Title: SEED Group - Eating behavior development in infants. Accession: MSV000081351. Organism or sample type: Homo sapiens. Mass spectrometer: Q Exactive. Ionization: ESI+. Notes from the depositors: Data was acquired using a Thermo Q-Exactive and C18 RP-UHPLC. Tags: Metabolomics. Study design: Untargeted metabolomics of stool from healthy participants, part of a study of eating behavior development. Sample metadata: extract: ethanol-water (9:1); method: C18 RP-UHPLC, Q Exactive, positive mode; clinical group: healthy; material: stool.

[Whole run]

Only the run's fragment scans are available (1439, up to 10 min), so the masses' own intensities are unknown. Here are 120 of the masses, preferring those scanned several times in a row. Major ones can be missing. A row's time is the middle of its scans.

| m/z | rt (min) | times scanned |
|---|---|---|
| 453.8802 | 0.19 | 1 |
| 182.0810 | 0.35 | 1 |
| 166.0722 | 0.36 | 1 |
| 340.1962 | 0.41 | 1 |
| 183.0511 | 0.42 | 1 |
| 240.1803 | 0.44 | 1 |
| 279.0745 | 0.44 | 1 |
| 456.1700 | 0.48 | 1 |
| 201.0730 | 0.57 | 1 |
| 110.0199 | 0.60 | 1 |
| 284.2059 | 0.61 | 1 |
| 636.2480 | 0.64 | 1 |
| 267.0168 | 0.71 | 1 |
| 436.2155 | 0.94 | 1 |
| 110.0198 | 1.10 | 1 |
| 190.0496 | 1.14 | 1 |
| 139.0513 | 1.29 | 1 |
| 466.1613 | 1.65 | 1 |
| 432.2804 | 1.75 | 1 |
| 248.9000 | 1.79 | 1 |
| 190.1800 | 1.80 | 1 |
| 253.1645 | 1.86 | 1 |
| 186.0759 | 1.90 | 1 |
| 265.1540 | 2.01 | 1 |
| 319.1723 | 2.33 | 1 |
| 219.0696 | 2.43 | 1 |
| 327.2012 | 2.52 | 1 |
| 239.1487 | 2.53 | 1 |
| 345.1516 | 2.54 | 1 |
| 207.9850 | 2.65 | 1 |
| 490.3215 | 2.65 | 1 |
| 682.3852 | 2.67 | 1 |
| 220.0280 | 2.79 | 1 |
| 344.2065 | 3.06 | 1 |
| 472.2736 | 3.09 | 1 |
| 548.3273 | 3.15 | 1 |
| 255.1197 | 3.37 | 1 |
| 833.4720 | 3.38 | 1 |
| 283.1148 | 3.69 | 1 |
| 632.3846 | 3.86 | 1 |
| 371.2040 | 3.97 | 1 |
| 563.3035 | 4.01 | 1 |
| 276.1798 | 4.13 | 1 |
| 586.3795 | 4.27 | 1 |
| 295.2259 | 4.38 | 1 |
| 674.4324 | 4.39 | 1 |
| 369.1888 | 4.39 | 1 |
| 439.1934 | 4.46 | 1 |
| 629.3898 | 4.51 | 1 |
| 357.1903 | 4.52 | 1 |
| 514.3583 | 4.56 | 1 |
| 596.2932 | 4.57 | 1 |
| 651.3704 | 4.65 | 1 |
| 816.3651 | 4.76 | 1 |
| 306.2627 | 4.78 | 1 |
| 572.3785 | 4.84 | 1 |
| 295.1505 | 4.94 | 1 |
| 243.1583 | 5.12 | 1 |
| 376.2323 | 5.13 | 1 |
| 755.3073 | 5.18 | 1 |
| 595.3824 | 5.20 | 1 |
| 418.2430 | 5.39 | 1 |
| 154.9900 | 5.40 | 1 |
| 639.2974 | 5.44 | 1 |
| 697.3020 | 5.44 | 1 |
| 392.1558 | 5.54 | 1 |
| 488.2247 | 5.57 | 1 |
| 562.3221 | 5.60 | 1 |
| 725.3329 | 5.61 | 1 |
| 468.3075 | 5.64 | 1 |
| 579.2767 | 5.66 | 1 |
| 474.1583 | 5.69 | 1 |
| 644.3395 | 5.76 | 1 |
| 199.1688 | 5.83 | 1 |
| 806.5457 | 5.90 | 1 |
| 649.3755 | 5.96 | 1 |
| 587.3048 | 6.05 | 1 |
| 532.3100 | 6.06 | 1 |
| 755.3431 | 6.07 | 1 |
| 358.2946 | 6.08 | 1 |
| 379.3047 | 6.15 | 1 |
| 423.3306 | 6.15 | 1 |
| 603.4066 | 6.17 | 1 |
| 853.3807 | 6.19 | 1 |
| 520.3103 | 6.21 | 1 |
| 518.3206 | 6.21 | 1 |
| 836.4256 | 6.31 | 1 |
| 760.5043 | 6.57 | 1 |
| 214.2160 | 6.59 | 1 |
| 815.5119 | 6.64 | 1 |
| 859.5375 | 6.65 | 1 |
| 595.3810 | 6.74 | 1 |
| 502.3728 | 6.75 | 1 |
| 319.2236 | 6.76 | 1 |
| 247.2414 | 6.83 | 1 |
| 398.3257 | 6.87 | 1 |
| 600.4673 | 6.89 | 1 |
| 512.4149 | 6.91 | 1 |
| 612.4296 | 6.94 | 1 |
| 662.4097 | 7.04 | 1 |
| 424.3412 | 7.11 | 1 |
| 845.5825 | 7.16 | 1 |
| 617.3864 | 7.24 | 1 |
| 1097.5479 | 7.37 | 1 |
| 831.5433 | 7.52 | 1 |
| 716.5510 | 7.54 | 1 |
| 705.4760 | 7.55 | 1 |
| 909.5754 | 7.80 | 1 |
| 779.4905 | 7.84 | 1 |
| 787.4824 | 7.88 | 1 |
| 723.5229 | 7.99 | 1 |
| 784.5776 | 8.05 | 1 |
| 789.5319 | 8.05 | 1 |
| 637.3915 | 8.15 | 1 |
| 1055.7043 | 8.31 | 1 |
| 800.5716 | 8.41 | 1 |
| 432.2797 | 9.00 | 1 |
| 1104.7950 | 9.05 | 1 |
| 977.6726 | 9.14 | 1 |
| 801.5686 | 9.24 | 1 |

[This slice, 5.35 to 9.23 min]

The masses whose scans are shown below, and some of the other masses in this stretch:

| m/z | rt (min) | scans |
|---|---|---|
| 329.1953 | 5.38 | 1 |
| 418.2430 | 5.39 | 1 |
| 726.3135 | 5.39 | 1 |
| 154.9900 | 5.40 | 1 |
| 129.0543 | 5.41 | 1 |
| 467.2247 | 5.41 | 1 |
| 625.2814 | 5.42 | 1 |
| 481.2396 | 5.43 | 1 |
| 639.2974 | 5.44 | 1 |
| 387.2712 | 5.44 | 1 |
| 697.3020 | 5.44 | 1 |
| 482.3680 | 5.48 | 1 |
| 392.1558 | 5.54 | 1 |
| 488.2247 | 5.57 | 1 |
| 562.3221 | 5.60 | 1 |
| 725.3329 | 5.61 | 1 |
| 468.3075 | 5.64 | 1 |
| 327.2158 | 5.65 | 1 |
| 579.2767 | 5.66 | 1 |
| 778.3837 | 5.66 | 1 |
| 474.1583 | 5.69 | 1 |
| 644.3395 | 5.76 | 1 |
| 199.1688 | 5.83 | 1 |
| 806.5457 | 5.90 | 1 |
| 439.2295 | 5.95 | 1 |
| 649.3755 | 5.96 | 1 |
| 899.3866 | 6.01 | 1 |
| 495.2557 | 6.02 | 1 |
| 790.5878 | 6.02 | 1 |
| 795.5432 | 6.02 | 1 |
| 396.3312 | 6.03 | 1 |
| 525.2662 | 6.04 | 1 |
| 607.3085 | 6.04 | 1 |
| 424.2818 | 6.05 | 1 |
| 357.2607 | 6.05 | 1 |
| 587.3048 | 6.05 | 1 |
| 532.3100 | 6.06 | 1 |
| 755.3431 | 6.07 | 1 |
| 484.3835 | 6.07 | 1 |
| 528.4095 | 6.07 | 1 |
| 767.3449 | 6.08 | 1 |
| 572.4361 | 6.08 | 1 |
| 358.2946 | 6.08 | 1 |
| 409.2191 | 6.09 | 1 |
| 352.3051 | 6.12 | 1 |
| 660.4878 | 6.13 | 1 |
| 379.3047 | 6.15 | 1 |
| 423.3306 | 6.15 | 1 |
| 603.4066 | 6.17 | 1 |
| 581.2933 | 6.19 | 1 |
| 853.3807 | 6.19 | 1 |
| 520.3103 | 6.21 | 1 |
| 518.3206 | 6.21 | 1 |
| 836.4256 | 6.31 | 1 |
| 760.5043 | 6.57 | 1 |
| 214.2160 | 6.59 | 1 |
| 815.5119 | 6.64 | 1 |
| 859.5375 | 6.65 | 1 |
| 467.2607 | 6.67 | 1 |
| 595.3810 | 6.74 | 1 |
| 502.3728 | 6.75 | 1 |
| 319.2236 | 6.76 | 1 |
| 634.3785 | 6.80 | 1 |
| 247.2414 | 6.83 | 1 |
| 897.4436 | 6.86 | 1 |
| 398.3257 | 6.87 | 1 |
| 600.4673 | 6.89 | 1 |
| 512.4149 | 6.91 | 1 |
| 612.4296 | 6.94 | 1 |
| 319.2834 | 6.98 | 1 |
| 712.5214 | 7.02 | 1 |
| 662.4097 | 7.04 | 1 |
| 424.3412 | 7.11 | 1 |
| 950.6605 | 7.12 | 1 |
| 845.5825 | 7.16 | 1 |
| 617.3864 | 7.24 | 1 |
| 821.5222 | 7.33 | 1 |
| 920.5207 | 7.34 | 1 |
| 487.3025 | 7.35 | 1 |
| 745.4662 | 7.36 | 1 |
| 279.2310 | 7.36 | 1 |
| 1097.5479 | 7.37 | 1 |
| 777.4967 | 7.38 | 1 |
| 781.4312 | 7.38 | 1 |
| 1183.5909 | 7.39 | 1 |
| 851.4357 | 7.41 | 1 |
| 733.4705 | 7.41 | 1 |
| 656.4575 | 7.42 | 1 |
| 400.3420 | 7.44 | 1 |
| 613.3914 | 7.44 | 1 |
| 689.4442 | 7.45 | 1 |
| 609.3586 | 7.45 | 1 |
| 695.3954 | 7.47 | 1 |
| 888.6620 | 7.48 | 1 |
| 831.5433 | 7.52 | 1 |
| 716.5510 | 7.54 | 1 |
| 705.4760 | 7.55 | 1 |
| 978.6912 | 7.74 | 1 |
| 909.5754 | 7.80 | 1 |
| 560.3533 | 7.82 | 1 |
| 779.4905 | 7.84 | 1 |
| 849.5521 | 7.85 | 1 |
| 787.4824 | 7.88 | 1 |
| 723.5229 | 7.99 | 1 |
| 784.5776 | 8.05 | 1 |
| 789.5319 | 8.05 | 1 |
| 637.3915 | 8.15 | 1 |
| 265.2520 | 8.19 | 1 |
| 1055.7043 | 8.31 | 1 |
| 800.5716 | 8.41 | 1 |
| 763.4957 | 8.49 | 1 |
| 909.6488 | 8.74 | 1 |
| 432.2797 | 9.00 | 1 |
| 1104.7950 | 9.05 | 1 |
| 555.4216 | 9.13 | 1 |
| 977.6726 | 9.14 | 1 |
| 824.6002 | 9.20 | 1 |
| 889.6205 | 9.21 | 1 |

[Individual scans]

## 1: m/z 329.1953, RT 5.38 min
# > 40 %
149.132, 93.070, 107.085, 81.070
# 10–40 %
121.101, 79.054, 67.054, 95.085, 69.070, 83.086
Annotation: C17H29O6+; most likely C17H28O6 as [M+H]+. No structure assigned. Likely class: Carboxylic acids and derivatives.
Peaks: 67.054 = C5H7+ | 69.070 = C5H9+ | 79.054 = C6H7+ | 81.070 = C6H9+ | 83.086 = C6H11+ | 93.070 = C7H9+ | 95.085 = C7H11+ | 107.085 = C8H11+ | 121.101 = C9H13+ | 149.132 = C11H17+

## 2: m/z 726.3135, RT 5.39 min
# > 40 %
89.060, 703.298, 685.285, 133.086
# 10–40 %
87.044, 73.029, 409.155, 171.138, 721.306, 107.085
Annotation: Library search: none. Formula: undetermined. By mass alone: 171.138 C10H19O2+, 107.085 C8H11+, 89.060 C4H9O2+, 87.044 C4H7O2+, 73.029 C3H5O2+. Possible markers: 89.060 (polyethylene glycol unit).

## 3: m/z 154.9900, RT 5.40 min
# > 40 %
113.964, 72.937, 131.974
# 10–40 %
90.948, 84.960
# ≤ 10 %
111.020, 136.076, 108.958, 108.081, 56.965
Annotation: Likely inorganic or metal-containing ion.

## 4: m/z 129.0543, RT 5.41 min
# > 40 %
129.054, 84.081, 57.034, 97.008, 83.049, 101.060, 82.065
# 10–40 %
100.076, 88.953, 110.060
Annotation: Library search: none. Formula: undetermined. Precursor loses CO to 101.060, CH2O2 to 83.049. By mass alone: 101.060 C5H9O2+, 83.049 C5H7O+, 57.034 C3H5O+.

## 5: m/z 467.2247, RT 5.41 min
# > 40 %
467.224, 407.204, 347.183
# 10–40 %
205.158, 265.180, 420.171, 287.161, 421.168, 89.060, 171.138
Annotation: C22H36NaO9+; most likely C22H36O9 as [M+Na]+. No structure assigned.
Peaks: 89.060 = C4H9O2+ | 171.138 = C10H19O2+ | 205.158 = C14H21O+ | 265.180 = C16H25O3+ | 287.161 = C16H24NaO3+ | 347.183 = C18H28NaO5+ | 407.204 = C20H32NaO7+ | 467.224 = C22H36NaO9+ (precursor)

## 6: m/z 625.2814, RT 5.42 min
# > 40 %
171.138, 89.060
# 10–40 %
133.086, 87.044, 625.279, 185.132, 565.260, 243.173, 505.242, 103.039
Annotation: C29H46NaO13+; most likely C29H46O13 as [M+Na]+. No structure assigned. This ion alone may not settle the call.
Peaks: 87.044 = C4H7O2+ | 89.060 = C4H9O2+ | 103.039 = C4H7O3+ | 171.138 = C10H19O2+ | 185.132 = C14H17+ | 243.173 = C17H23O+ | 565.260 = C27H42NaO11+ | 625.279 = C29H46NaO13+ (precursor)

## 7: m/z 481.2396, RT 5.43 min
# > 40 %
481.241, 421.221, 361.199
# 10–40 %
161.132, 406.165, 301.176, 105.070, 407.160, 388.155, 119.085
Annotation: Ion formula probably C23H38NaO9+.
Peaks: 105.070 = C8H9+ | 119.085 = C9H11+ | 161.132 = C12H17+ | 301.176 = C17H26NaO3+ | 361.199 = C19H30NaO5+ | 481.241 = C23H38NaO9+ (precursor)

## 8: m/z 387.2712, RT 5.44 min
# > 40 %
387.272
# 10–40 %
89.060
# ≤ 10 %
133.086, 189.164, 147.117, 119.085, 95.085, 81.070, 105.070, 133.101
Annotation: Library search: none. Formula: undetermined. By mass alone: 147.117 C11H15+, 119.085 C9H11+, 105.070 C8H9+, 95.085 C7H11+, 89.060 C4H9O2+, 81.070 C6H9+. Possible markers: 89.060 (polyethylene glycol unit).

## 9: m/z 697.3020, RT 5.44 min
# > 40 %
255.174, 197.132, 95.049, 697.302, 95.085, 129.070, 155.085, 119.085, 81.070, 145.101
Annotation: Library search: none. Tentative formulas, best first: C29H49N2O17+ 0.58; C27H54O18P+ 0.16. Under C29H49N2O17+: peaks explained: 255.174 C18H23O+, 197.132 C15H17+, 155.085 C12H11+, 145.101 C11H13+, 129.070 C10H9+, 119.085 C9H11+, 95.085 C7H11+, 95.049 C6H7O+, 81.070 C6H9+.

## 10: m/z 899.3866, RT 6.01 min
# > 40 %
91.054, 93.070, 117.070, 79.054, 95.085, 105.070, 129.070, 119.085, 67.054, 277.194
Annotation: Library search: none. Formula: undetermined. By mass alone: 129.070 C10H9+, 119.085 C9H11+, 117.070 C9H9+, 105.070 C8H9+, 95.085 C7H11+, 93.070 C7H9+, 91.054 C7H7+, 79.054 C6H7+, 67.054 C5H7+. Possible markers: 91.054 (benzyl or tropylium).

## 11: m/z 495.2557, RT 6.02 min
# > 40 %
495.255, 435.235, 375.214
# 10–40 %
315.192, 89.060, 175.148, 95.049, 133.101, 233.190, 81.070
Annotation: C24H40NaO9+; most likely C24H40O9 as [M+Na]+. No structure assigned.
Peaks: 81.070 = C6H9+ | 89.060 = C4H9O2+ | 95.049 = C6H7O+ | 175.148 = C13H19+ | 233.190 = C16H25O+ | 315.192 = C18H28NaO3+ | 375.214 = C20H32NaO5+ | 435.235 = C22H36NaO7+ | 495.255 = C24H40NaO9+ (precursor)

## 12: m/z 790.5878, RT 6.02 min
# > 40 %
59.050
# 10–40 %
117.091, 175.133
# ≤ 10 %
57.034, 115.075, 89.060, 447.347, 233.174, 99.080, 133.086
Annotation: Likely CC(O)COC(C)COC(C)COC(C)COC(C)COC(C)COC(C)COC(C)COC(C)COC(C)COC(C)COC(C)COC(C)CO (C39H80O14, [M+NH4]+). Likely class: Organooxygen compounds.
Peaks: 57.034 = C3H5O+ | 59.050 = C3H7O+ | 115.075 = C6H11O2+ | 117.091 = C6H13O2+ | 175.133 = C9H19O3+
Chance of each structure for C39H80O14 [M+NH4]+: CC(O)COC(C)COC(C)COC(C)COC(C)COC(C)COC(C)COC(C)COC(C)COC(C)COC(C)COC(C)COC(C)CO, p=0.77 | other, p=0.23

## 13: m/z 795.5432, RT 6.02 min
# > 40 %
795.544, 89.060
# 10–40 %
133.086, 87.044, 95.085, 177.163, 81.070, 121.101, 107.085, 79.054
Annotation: Elutes with scan 12, and the two masses fit one molecule, C39H80O14, as [M+NH4]+ there and [M+Na]+ here. Likely CC(O)COC(C)COC(C)COC(C)COC(C)COC(C)COC(C)COC(C)COC(C)COC(C)COC(C)COC(C)COC(C)CO (C39H80O14, [M+Na]+). Likely class: Organooxygen compounds. This ion alone may not settle the call.
Peaks: 79.054 = C6H7+ | 81.070 = C6H9+ | 87.044 = C4H7O2+ | 89.060 = C4H9O2+ (piece *COC(C)CO) | 95.085 = C7H11+ | 107.085 = C8H11+ | 121.101 = C9H13+ | 177.163 = C13H21+ | 795.544 = C39H80NaO14+ (precursor)

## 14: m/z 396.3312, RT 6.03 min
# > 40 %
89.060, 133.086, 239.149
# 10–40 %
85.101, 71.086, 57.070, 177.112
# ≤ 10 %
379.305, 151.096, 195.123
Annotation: Tentatively 2-[2-[2-[2-(2-decoxyethoxy)ethoxy]ethoxy]ethoxy]ethanol, CCCCCCCCCCOCCOCCOCCOCCOCCO or a related isomer (C20H42O6, [M+NH4]+). Likely class: Organooxygen compounds.
Peaks: 57.070 = C4H9+ | 71.086 = C5H11+ | 85.101 = C6H13+ | 89.060 = C4H9O2+ | 151.096 = C6H15O4+ | 177.112 = C8H17O4+ | 195.123 = C8H19O5+ | 239.149 = C10H23O6+ | 379.305 = C20H43O6+

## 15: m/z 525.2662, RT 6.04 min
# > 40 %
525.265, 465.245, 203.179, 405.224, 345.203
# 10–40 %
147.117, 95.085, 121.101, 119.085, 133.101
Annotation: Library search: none. Tentative formulas, best first: C22H41N2O12+ 0.16. Precursor loses C2H4O2 to 465.245, C6H12O6 to 345.203. By mass alone: 147.117 C11H15+, 121.101 C9H13+, 119.085 C9H11+, 95.085 C7H11+.

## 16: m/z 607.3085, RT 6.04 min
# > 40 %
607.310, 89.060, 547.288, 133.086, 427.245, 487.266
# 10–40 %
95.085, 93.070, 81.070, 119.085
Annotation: C30H48NaO11+; most likely C30H48O11 as [M+Na]+. No structure assigned. This ion alone may not settle the call.
Peaks: 81.070 = C6H9+ | 89.060 = C4H9O2+ | 93.070 = C7H9+ | 95.085 = C7H11+ | 119.085 = C9H11+ | 427.245 = C24H36NaO5+ | 547.288 = C28H44NaO9+ | 607.310 = C30H48NaO11+ (precursor)

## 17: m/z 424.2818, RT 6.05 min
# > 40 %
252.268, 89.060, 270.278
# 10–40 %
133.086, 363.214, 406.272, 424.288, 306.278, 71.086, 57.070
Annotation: Tentatively the lipid LPE O-15:1 (C20H42NO6P, [M+H]+).
Peaks: 57.070 = C4H9+ | 71.086 = C5H11+ | 89.060 = C4H9O2+ | 252.268 = C17H34N+ | 270.278 = C17H36NO+ | 406.272 = C20H41NO5P+

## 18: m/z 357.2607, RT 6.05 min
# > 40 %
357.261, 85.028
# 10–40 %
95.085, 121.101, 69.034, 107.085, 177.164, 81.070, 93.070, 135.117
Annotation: Tentatively 2-[2-[2-(2-decoxyethoxy)ethoxy]ethoxy]ethanol, CCCCCCCCCCOCCOCCOCCOCCO or a related isomer (C18H38O5, [M+Na]+). Likely class: Organooxygen compounds. This ion alone may not settle the call.
Peaks: 69.034 = C4H5O+ | 81.070 = C6H9+ | 85.028 = C4H5O2+ | 93.070 = C7H9+ | 95.085 = C7H11+ | 107.085 = C8H11+ | 121.101 = C9H13+ | 135.117 = C10H15+ | 177.164 = C13H21+ | 357.261 = C18H38NaO5+ (precursor)

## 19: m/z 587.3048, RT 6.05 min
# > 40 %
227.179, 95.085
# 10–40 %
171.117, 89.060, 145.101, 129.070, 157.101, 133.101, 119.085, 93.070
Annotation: Ion formula probably C29H47O12+.
Peaks: 89.060 = C4H9O2+ | 93.070 = C7H9+ | 95.085 = C7H11+ | 119.085 = C9H11+ | 129.070 = C10H9+ | 145.101 = C11H13+ | 157.101 = C12H13+ | 171.117 = C13H15+ | 227.179 = C17H23+

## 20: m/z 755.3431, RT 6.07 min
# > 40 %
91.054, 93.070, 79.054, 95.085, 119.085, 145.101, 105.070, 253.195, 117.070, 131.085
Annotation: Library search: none. Tentative formulas, best first: C32H55N2O18+ 0.47; C44H51O11+ 0.14. By mass alone: 145.101 C11H13+, 131.085 C10H11+, 119.085 C9H11+, 117.070 C9H9+, 105.070 C8H9+, 95.085 C7H11+, 93.070 C7H9+, 91.054 C7H7+, 79.054 C6H7+. Possible markers: 91.054 (benzyl or tropylium).

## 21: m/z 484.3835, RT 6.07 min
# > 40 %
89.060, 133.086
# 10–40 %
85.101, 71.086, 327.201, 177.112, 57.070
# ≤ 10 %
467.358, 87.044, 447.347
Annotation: Tentatively CCCCCCCCCCOCCOCCOCCOCCOCCOCCOCCO or a related isomer (C24H50O8, [M+NH4]+).
Peaks: 57.070 = C4H9+ | 71.086 = C5H11+ | 85.101 = C6H13+ | 87.044 = C4H7O2+ | 89.060 = C4H9O2+ | 177.112 = C8H17O4+ | 327.201 = C14H31O8+ | 467.358 = C24H51O8+

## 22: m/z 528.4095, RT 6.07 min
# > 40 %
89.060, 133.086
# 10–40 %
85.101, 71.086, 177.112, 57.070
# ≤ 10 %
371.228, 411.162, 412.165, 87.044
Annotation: Tentatively CCCCCCCCCCOCCOCCOCCOCCOCCOCCOCCOCCO or a related isomer (C26H54O9, [M+NH4]+). Likely class: Organooxygen compounds.
Peaks: 57.070 = C4H9+ | 71.086 = C5H11+ | 85.101 = C6H13+ | 87.044 = C4H7O2+ | 89.060 = C4H9O2+ | 177.112 = C8H17O4+ | 371.228 = C16H35O9+

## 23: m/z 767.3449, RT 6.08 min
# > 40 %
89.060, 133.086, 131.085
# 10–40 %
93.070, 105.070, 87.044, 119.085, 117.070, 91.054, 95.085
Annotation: Ion formula probably C36H56NaO16+. This ion alone may not settle the call.
Peaks: 87.044 = C4H7O2+ | 89.060 = C4H9O2+ | 91.054 = C7H7+ | 93.070 = C7H9+ | 95.085 = C7H11+ | 105.070 = C8H9+ | 117.070 = C9H9+ | 119.085 = C9H11+ | 131.085 = C10H11+

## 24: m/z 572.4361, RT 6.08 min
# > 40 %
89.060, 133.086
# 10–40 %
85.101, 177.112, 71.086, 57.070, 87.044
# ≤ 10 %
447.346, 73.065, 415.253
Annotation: Tentatively CCCCCCCCCCOCCOCCOCCOCCOCCOCCOCCOCCOCCO or a related isomer (C28H58O10, [M+NH4]+).
Peaks: 57.070 = C4H9+ | 71.086 = C5H11+ | 73.065 = C4H9O+ | 85.101 = C6H13+ | 87.044 = C4H7O2+ | 89.060 = C4H9O2+ | 177.112 = C8H17O4+

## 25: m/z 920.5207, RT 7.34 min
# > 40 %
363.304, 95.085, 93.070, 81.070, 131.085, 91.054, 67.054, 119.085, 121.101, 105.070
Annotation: Ion formula probably C45H78NO18+.
Peaks: 67.054 = C5H7+ | 81.070 = C6H9+ | 91.054 = C7H7+ | 93.070 = C7H9+ | 95.085 = C7H11+ | 105.070 = C8H9+ | 119.085 = C9H11+ | 121.101 = C9H13+ | 131.085 = C10H11+ | 363.304 = C27H39+

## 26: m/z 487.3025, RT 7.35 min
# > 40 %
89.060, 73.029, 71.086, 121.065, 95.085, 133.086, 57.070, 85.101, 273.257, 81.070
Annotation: Ion formula probably C27H44NaO6+. The call may need more than this one scan.
Peaks: 57.070 = C4H9+ | 71.086 = C5H11+ | 73.029 = C3H5O2+ | 81.070 = C6H9+ | 85.101 = C6H13+ | 95.085 = C7H11+ | 121.065 = C8H9O+ | 273.257 = C20H33+
Chance of each structure for C27H44O6 [M+Na]+: Ecdysone, CC(C(O)CCC(C)(C)O)C1CCC2(O)C3=CC(=O)C4CC(O)C(O)CC4(C)C3CCC12C, p=0.07 | CC(C)(O)CCC(O)C(C)(O)C1CCC2C3=CC(=O)C4CC(O)C(O)CC4(C)C3CCC21C, p=0.05 | other, p=0.88

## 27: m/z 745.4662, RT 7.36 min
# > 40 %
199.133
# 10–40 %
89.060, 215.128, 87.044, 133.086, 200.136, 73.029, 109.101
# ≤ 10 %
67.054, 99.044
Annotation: C37H70NaO13+; most likely C37H70O13 as [M+Na]+. No structure assigned. This ion alone may not settle the call.
Peaks: 67.054 = C5H7+ | 73.029 = C3H5O2+ | 87.044 = C4H7O2+ | 89.060 = C4H9O2+ | 99.044 = C5H7O2+ | 109.101 = C8H13+ | 199.133 = C11H19O3+ | 215.128 = C11H19O4+

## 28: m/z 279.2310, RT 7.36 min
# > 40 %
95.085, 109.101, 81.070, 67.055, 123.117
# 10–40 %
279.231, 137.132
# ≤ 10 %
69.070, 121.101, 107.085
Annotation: The ion is C18H31O2+. Likely class: Fatty Acyls.
Peaks: 67.055 = C5H7+ | 69.070 = C5H9+ | 81.070 = C6H9+ | 95.085 = C7H11+ | 107.085 = C8H11+ | 109.101 = C8H13+ | 121.101 = C9H13+ | 123.117 = C9H15+ | 137.132 = C10H17+ | 279.231 = C18H31O2+ (precursor)

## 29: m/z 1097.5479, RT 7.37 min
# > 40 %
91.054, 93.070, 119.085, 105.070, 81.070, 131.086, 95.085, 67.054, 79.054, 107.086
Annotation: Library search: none. Formula: undetermined. By mass alone: 131.086 C10H11+, 119.085 C9H11+, 107.086 C8H11+, 105.070 C8H9+, 95.085 C7H11+, 93.070 C7H9+, 91.054 C7H7+, 81.070 C6H9+, 79.054 C6H7+, 67.054 C5H7+. Possible markers: 91.054 (benzyl or tropylium).

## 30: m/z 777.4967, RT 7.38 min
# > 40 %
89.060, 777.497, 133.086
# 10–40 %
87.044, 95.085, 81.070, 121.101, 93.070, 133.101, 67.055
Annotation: C38H74NaO14+; most likely C38H74O14 as [M+Na]+. No structure assigned. This ion alone may not settle the call.
Peaks: 67.055 = C5H7+ | 81.070 = C6H9+ | 87.044 = C4H7O2+ | 89.060 = C4H9O2+ | 93.070 = C7H9+ | 95.085 = C7H11+ | 121.101 = C9H13+ | 777.497 = C38H74NaO14+ (precursor)

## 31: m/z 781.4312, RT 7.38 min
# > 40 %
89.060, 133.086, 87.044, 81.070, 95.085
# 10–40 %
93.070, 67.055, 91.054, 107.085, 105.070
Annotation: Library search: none. Formula: undetermined. By mass alone: 107.085 C8H11+, 105.070 C8H9+, 95.085 C7H11+, 93.070 C7H9+, 91.054 C7H7+, 89.060 C4H9O2+, 87.044 C4H7O2+, 81.070 C6H9+, 67.055 C5H7+. Possible markers: 91.054 (benzyl or tropylium), 89.060 (polyethylene glycol unit).

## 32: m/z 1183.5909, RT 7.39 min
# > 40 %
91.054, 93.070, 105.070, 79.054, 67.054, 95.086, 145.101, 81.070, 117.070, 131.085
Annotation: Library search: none. Formula: undetermined. By mass alone: 145.101 C11H13+, 131.085 C10H11+, 117.070 C9H9+, 105.070 C8H9+, 95.086 C7H11+, 93.070 C7H9+, 91.054 C7H7+, 81.070 C6H9+, 79.054 C6H7+, 67.054 C5H7+. Possible markers: 91.054 (benzyl or tropylium).

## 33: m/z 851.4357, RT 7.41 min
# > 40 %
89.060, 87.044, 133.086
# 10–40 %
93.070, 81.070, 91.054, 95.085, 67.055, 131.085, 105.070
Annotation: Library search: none. Formula: undetermined. By mass alone: 131.085 C10H11+, 105.070 C8H9+, 95.085 C7H11+, 93.070 C7H9+, 91.054 C7H7+, 89.060 C4H9O2+, 87.044 C4H7O2+, 81.070 C6H9+, 67.055 C5H7+. Possible markers: 91.054 (benzyl or tropylium), 89.060 (polyethylene glycol unit).

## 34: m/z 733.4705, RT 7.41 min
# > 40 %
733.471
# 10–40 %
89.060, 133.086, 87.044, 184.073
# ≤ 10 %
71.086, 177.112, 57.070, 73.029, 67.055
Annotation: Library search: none. Tentative formulas, best first: C38H69O13+ 0.23. By mass alone: 89.060 C4H9O2+, 87.044 C4H7O2+, 73.029 C3H5O2+, 71.086 C5H11+, 67.055 C5H7+, 57.070 C4H9+. Possible markers: 89.060 (polyethylene glycol unit).

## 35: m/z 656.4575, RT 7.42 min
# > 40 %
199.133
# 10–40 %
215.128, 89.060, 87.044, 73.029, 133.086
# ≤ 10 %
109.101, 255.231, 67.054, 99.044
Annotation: C32H66NO12+; most likely C32H62O12 as [M+NH4]+. No structure assigned.
Peaks: 67.054 = C5H7+ | 73.029 = C3H5O2+ | 87.044 = C4H7O2+ | 89.060 = C4H9O2+ | 99.044 = C5H7O2+ | 109.101 = C8H13+ | 199.133 = C11H19O3+ | 215.128 = C11H19O4+ | 255.231 = C16H31O2+

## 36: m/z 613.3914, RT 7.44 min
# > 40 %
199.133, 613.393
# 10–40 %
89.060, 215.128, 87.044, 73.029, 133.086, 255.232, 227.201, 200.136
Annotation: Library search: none. Tentative formulas, best first: C33H57O10+ 0.09. By mass alone: 89.060 C4H9O2+, 87.044 C4H7O2+, 73.029 C3H5O2+. Possible markers: 89.060 (polyethylene glycol unit).

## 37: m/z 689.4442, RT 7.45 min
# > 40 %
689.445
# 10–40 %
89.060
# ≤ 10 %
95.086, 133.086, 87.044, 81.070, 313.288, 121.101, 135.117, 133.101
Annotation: Ion formula probably C34H66NaO12+. This scan alone may not settle the call.
Peaks: 81.070 = C6H9+ | 87.044 = C4H7O2+ | 89.060 = C4H9O2+ | 95.086 = C7H11+ | 121.101 = C9H13+ | 135.117 = C10H15+ | 313.288 = C23H37+ | 689.445 = C34H66NaO12+ (precursor)

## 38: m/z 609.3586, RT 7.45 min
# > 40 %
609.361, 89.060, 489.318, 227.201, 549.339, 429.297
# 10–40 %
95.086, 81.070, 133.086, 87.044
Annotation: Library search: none. Tentative formulas, best first: C28H53N2O12+ 0.17. Precursor loses C2H4O2 to 549.339, C6H12O6 to 429.297. By mass alone: 95.086 C7H11+, 89.060 C4H9O2+, 87.044 C4H7O2+, 81.070 C6H9+. Possible markers: 89.060 (polyethylene glycol unit).

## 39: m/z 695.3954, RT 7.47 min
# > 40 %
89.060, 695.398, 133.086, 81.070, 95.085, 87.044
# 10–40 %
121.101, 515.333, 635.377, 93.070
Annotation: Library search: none. Tentative formulas, best first: C32H59N2O14+ 0.20. Precursor loses C2H4O2 to 635.377, C6H12O6 to 515.333. By mass alone: 121.101 C9H13+, 95.085 C7H11+, 93.070 C7H9+, 89.060 C4H9O2+, 87.044 C4H7O2+, 81.070 C6H9+. Possible markers: 89.060 (polyethylene glycol unit).

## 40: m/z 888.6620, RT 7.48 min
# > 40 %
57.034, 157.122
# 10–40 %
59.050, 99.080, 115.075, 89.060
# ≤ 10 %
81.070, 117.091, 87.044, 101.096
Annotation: Ion formula probably C45H94NO15+.
Peaks: 57.034 = C3H5O+ | 59.050 = C3H7O+ | 81.070 = C6H9+ | 87.044 = C4H7O2+ | 89.060 = C4H9O2+ | 99.080 = C6H11O+ | 101.096 = C6H13O+ | 115.075 = C6H11O2+ | 117.091 = C6H13O2+ | 157.122 = C9H17O2+
Chance of each structure for C45H90O15 [M+NH4]+: C=CCOC(C)COC(C)COC(C)COC(C)COC(C)COC(C)COC(C)COC(C)COC(C)COC(C)COC(C)COC(C)COC(C)COC(C)CO (in silico), p=0.10 | other, p=0.90

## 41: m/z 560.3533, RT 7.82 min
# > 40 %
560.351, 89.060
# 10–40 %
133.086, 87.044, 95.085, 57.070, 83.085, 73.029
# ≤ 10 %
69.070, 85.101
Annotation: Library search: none. Tentative formulas, best first: C27H50N3O9+ 0.09. By mass alone: 95.085 C7H11+, 89.060 C4H9O2+, 87.044 C4H7O2+, 85.101 C6H13+, 83.085 C6H11+, 73.029 C3H5O2+, 69.070 C5H9+, 57.070 C4H9+. Possible markers: 89.060 (polyethylene glycol unit).

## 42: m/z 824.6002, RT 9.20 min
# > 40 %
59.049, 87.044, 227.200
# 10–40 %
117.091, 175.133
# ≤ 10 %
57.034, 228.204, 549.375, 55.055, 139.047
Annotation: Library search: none. Formula: undetermined. By mass alone: 117.091 C6H13O2+, 87.044 C4H7O2+, 59.049 C3H7O+, 57.034 C3H5O+, 55.055 C4H7+.

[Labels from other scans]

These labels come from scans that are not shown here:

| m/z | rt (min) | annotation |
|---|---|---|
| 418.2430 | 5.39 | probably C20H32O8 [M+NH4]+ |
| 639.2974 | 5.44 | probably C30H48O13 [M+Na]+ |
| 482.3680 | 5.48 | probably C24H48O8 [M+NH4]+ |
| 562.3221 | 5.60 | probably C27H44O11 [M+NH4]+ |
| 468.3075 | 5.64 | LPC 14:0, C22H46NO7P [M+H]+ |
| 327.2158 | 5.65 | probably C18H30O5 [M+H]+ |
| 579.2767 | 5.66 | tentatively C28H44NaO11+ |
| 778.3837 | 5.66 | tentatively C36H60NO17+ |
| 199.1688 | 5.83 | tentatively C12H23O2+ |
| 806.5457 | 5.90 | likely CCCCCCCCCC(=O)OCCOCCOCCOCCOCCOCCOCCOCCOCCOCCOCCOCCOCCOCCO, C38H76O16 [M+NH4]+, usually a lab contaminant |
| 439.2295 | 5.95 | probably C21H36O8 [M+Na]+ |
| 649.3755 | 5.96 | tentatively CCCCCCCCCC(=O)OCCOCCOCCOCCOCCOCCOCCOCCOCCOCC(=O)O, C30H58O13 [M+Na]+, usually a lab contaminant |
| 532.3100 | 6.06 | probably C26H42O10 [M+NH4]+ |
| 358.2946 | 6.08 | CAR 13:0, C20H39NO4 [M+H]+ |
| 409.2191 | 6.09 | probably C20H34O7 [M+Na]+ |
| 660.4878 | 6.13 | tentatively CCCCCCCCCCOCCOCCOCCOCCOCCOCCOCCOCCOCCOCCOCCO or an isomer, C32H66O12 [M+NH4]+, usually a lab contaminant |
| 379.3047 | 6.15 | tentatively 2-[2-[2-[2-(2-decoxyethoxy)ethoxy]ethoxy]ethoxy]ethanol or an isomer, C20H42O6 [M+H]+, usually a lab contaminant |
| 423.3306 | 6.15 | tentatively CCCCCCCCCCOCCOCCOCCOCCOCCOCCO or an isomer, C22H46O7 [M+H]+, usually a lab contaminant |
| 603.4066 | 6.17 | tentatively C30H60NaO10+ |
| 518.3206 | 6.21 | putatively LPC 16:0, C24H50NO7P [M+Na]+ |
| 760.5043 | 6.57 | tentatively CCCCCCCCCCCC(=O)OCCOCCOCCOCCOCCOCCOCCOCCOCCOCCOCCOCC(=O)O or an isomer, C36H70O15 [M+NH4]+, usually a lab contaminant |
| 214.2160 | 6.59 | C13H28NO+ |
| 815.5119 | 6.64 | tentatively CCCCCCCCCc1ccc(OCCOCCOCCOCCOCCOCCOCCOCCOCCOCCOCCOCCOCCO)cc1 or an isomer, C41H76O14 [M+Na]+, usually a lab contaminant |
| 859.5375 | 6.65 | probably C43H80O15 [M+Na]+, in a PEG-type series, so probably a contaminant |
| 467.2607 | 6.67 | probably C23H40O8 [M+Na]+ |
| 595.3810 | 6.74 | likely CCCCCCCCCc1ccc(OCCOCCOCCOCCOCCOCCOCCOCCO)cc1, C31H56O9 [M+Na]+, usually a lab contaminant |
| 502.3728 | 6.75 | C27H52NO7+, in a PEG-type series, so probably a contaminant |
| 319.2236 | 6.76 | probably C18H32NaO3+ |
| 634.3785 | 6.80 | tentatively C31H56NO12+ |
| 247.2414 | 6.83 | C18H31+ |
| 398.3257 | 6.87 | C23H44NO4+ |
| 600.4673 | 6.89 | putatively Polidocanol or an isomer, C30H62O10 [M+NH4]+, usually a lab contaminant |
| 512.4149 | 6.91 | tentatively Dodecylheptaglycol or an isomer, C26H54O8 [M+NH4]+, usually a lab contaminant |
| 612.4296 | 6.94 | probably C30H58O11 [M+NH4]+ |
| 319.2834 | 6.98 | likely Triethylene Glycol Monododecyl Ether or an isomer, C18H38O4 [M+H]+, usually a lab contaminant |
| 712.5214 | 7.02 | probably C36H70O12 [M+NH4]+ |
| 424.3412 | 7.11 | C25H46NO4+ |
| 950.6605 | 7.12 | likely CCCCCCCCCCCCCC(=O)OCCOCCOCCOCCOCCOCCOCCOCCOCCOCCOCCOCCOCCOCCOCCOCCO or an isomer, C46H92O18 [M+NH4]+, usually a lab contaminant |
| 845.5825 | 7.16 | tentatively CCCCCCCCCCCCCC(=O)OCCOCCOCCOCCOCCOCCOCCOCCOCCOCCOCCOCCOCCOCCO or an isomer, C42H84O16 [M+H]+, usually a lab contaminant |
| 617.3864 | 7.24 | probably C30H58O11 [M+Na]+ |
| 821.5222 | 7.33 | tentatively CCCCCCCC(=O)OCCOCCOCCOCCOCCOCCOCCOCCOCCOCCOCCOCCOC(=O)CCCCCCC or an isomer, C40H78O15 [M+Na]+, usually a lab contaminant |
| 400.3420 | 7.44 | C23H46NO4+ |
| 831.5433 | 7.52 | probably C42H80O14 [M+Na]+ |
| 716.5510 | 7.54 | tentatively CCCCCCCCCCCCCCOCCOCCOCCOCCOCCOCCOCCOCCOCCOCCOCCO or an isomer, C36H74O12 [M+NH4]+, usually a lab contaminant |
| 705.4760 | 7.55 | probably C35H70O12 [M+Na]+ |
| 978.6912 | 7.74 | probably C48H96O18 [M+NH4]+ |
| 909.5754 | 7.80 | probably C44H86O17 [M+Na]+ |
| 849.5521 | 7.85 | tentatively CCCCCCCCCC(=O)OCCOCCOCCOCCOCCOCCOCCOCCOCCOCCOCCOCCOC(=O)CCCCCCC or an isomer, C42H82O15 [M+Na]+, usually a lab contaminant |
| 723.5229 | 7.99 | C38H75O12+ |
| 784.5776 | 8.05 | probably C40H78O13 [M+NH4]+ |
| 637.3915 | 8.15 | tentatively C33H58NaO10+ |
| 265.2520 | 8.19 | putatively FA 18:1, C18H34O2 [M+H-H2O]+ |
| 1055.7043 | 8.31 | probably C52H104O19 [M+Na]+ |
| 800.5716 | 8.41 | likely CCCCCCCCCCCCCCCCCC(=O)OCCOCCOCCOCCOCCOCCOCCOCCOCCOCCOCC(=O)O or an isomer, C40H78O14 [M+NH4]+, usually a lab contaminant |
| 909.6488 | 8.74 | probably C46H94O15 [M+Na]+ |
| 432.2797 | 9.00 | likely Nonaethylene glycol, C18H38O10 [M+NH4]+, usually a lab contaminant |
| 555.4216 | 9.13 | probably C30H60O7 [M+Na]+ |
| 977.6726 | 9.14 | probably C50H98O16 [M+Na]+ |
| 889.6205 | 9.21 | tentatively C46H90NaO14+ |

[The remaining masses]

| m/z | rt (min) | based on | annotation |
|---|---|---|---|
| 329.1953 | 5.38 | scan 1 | probably C17H28O6 [M+H]+ |
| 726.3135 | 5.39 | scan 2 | unknown |
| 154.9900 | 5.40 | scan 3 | probably an inorganic or metal-containing ion |
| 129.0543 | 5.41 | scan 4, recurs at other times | unknown (perhaps background, or a peak's tail) |
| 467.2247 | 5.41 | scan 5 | probably C22H36O9 [M+Na]+ |
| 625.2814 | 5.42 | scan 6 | probably C29H46O13 [M+Na]+ |
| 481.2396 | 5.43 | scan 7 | tentatively C23H38NaO9+ |
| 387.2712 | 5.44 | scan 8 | unknown |
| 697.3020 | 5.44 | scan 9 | unknown |
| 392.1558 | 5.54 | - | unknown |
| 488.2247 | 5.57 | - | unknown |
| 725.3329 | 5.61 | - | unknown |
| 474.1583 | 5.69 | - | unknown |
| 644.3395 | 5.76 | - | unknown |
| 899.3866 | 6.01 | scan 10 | unknown |
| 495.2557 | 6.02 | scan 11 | probably C24H40O9 [M+Na]+ |
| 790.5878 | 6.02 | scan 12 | likely CC(O)COC(C)COC(C)COC(C)COC(C)COC(C)COC(C)COC(C)COC(C)COC(C)COC(C)COC(C)COC(C)CO, C39H80O14 [M+NH4]+, usually a lab contaminant |
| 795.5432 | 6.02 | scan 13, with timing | probably [M+Na]+ of the molecule that gives 790.5878 (C39H80O14), usually a lab contaminant |
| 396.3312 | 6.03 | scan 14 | tentatively 2-[2-[2-[2-(2-decoxyethoxy)ethoxy]ethoxy]ethoxy]ethanol or an isomer, C20H42O6 [M+NH4]+, usually a lab contaminant |
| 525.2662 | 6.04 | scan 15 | unknown |
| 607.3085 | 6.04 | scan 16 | probably C30H48O11 [M+Na]+ |
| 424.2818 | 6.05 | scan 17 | tentatively LPE O-15:1, C20H42NO6P [M+H]+ |
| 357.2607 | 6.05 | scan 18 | tentatively 2-[2-[2-(2-decoxyethoxy)ethoxy]ethoxy]ethanol or an isomer, C18H38O5 [M+Na]+, usually a lab contaminant |
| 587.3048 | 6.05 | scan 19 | tentatively C29H47O12+ |
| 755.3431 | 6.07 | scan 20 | unknown |
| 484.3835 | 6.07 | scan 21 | tentatively CCCCCCCCCCOCCOCCOCCOCCOCCOCCOCCO or an isomer, C24H50O8 [M+NH4]+, usually a lab contaminant |
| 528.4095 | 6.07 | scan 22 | tentatively CCCCCCCCCCOCCOCCOCCOCCOCCOCCOCCOCCO or an isomer, C26H54O9 [M+NH4]+, usually a lab contaminant |
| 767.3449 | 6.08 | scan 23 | tentatively C36H56NaO16+ |
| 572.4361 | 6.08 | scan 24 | tentatively CCCCCCCCCCOCCOCCOCCOCCOCCOCCOCCOCCOCCO or an isomer, C28H58O10 [M+NH4]+, usually a lab contaminant |
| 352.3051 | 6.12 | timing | probably [M+NH4]+ of the molecule that gives 357.2607 (C18H38O5), usually a lab contaminant |
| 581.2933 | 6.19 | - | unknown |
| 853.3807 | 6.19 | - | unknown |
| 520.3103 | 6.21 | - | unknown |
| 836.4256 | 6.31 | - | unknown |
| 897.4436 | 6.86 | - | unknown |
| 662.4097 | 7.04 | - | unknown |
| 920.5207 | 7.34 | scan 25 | tentatively C45H78NO18+ |
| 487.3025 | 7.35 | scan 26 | tentatively C27H44NaO6+ |
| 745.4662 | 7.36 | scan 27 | probably C37H70O13 [M+Na]+ |
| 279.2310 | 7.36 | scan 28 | C18H31O2+ |
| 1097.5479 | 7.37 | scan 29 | unknown |
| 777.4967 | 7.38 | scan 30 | probably C38H74O14 [M+Na]+ |
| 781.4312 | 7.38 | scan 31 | unknown |
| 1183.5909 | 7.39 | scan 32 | unknown |
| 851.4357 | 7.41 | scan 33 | unknown |
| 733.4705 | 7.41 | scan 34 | unknown |
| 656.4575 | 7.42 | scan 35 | probably C32H62O12 [M+NH4]+ |
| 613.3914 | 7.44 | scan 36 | unknown |
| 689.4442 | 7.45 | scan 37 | tentatively C34H66NaO12+ |
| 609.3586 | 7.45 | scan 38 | unknown |
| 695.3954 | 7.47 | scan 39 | unknown |
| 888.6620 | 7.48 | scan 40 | tentatively C45H94NO15+ |
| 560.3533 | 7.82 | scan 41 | unknown |
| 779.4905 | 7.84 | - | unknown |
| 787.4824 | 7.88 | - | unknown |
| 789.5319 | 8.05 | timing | probably [M+Na]+ of the molecule that gives 784.5776 (C40H78O13) |
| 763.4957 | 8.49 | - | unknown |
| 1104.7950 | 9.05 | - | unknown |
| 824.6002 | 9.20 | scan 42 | unknown |

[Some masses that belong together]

- At 6.02 min, 2 masses probably come from one molecule, likely CC(O)COC(C)COC(C)COC(C)COC(C)COC(C)COC(C)COC(C)COC(C)COC(C)COC(C)COC(C)COC(C)CO (C39H80O14), usually a lab contaminant: 790.5878 [M+NH4]+ and 795.5432 [M+Na]+.
- At 6.05 min, 2 masses probably come from one molecule, tentatively 2-[2-[2-(2-decoxyethoxy)ethoxy]ethoxy]ethanol or an isomer (C18H38O5), usually a lab contaminant: 357.2607 [M+Na]+ and 352.3051 [M+NH4]+.
- At 8.05 min, 2 masses probably come from one molecule, C40H78O13: 784.5776 [M+NH4]+ and 789.5319 [M+Na]+.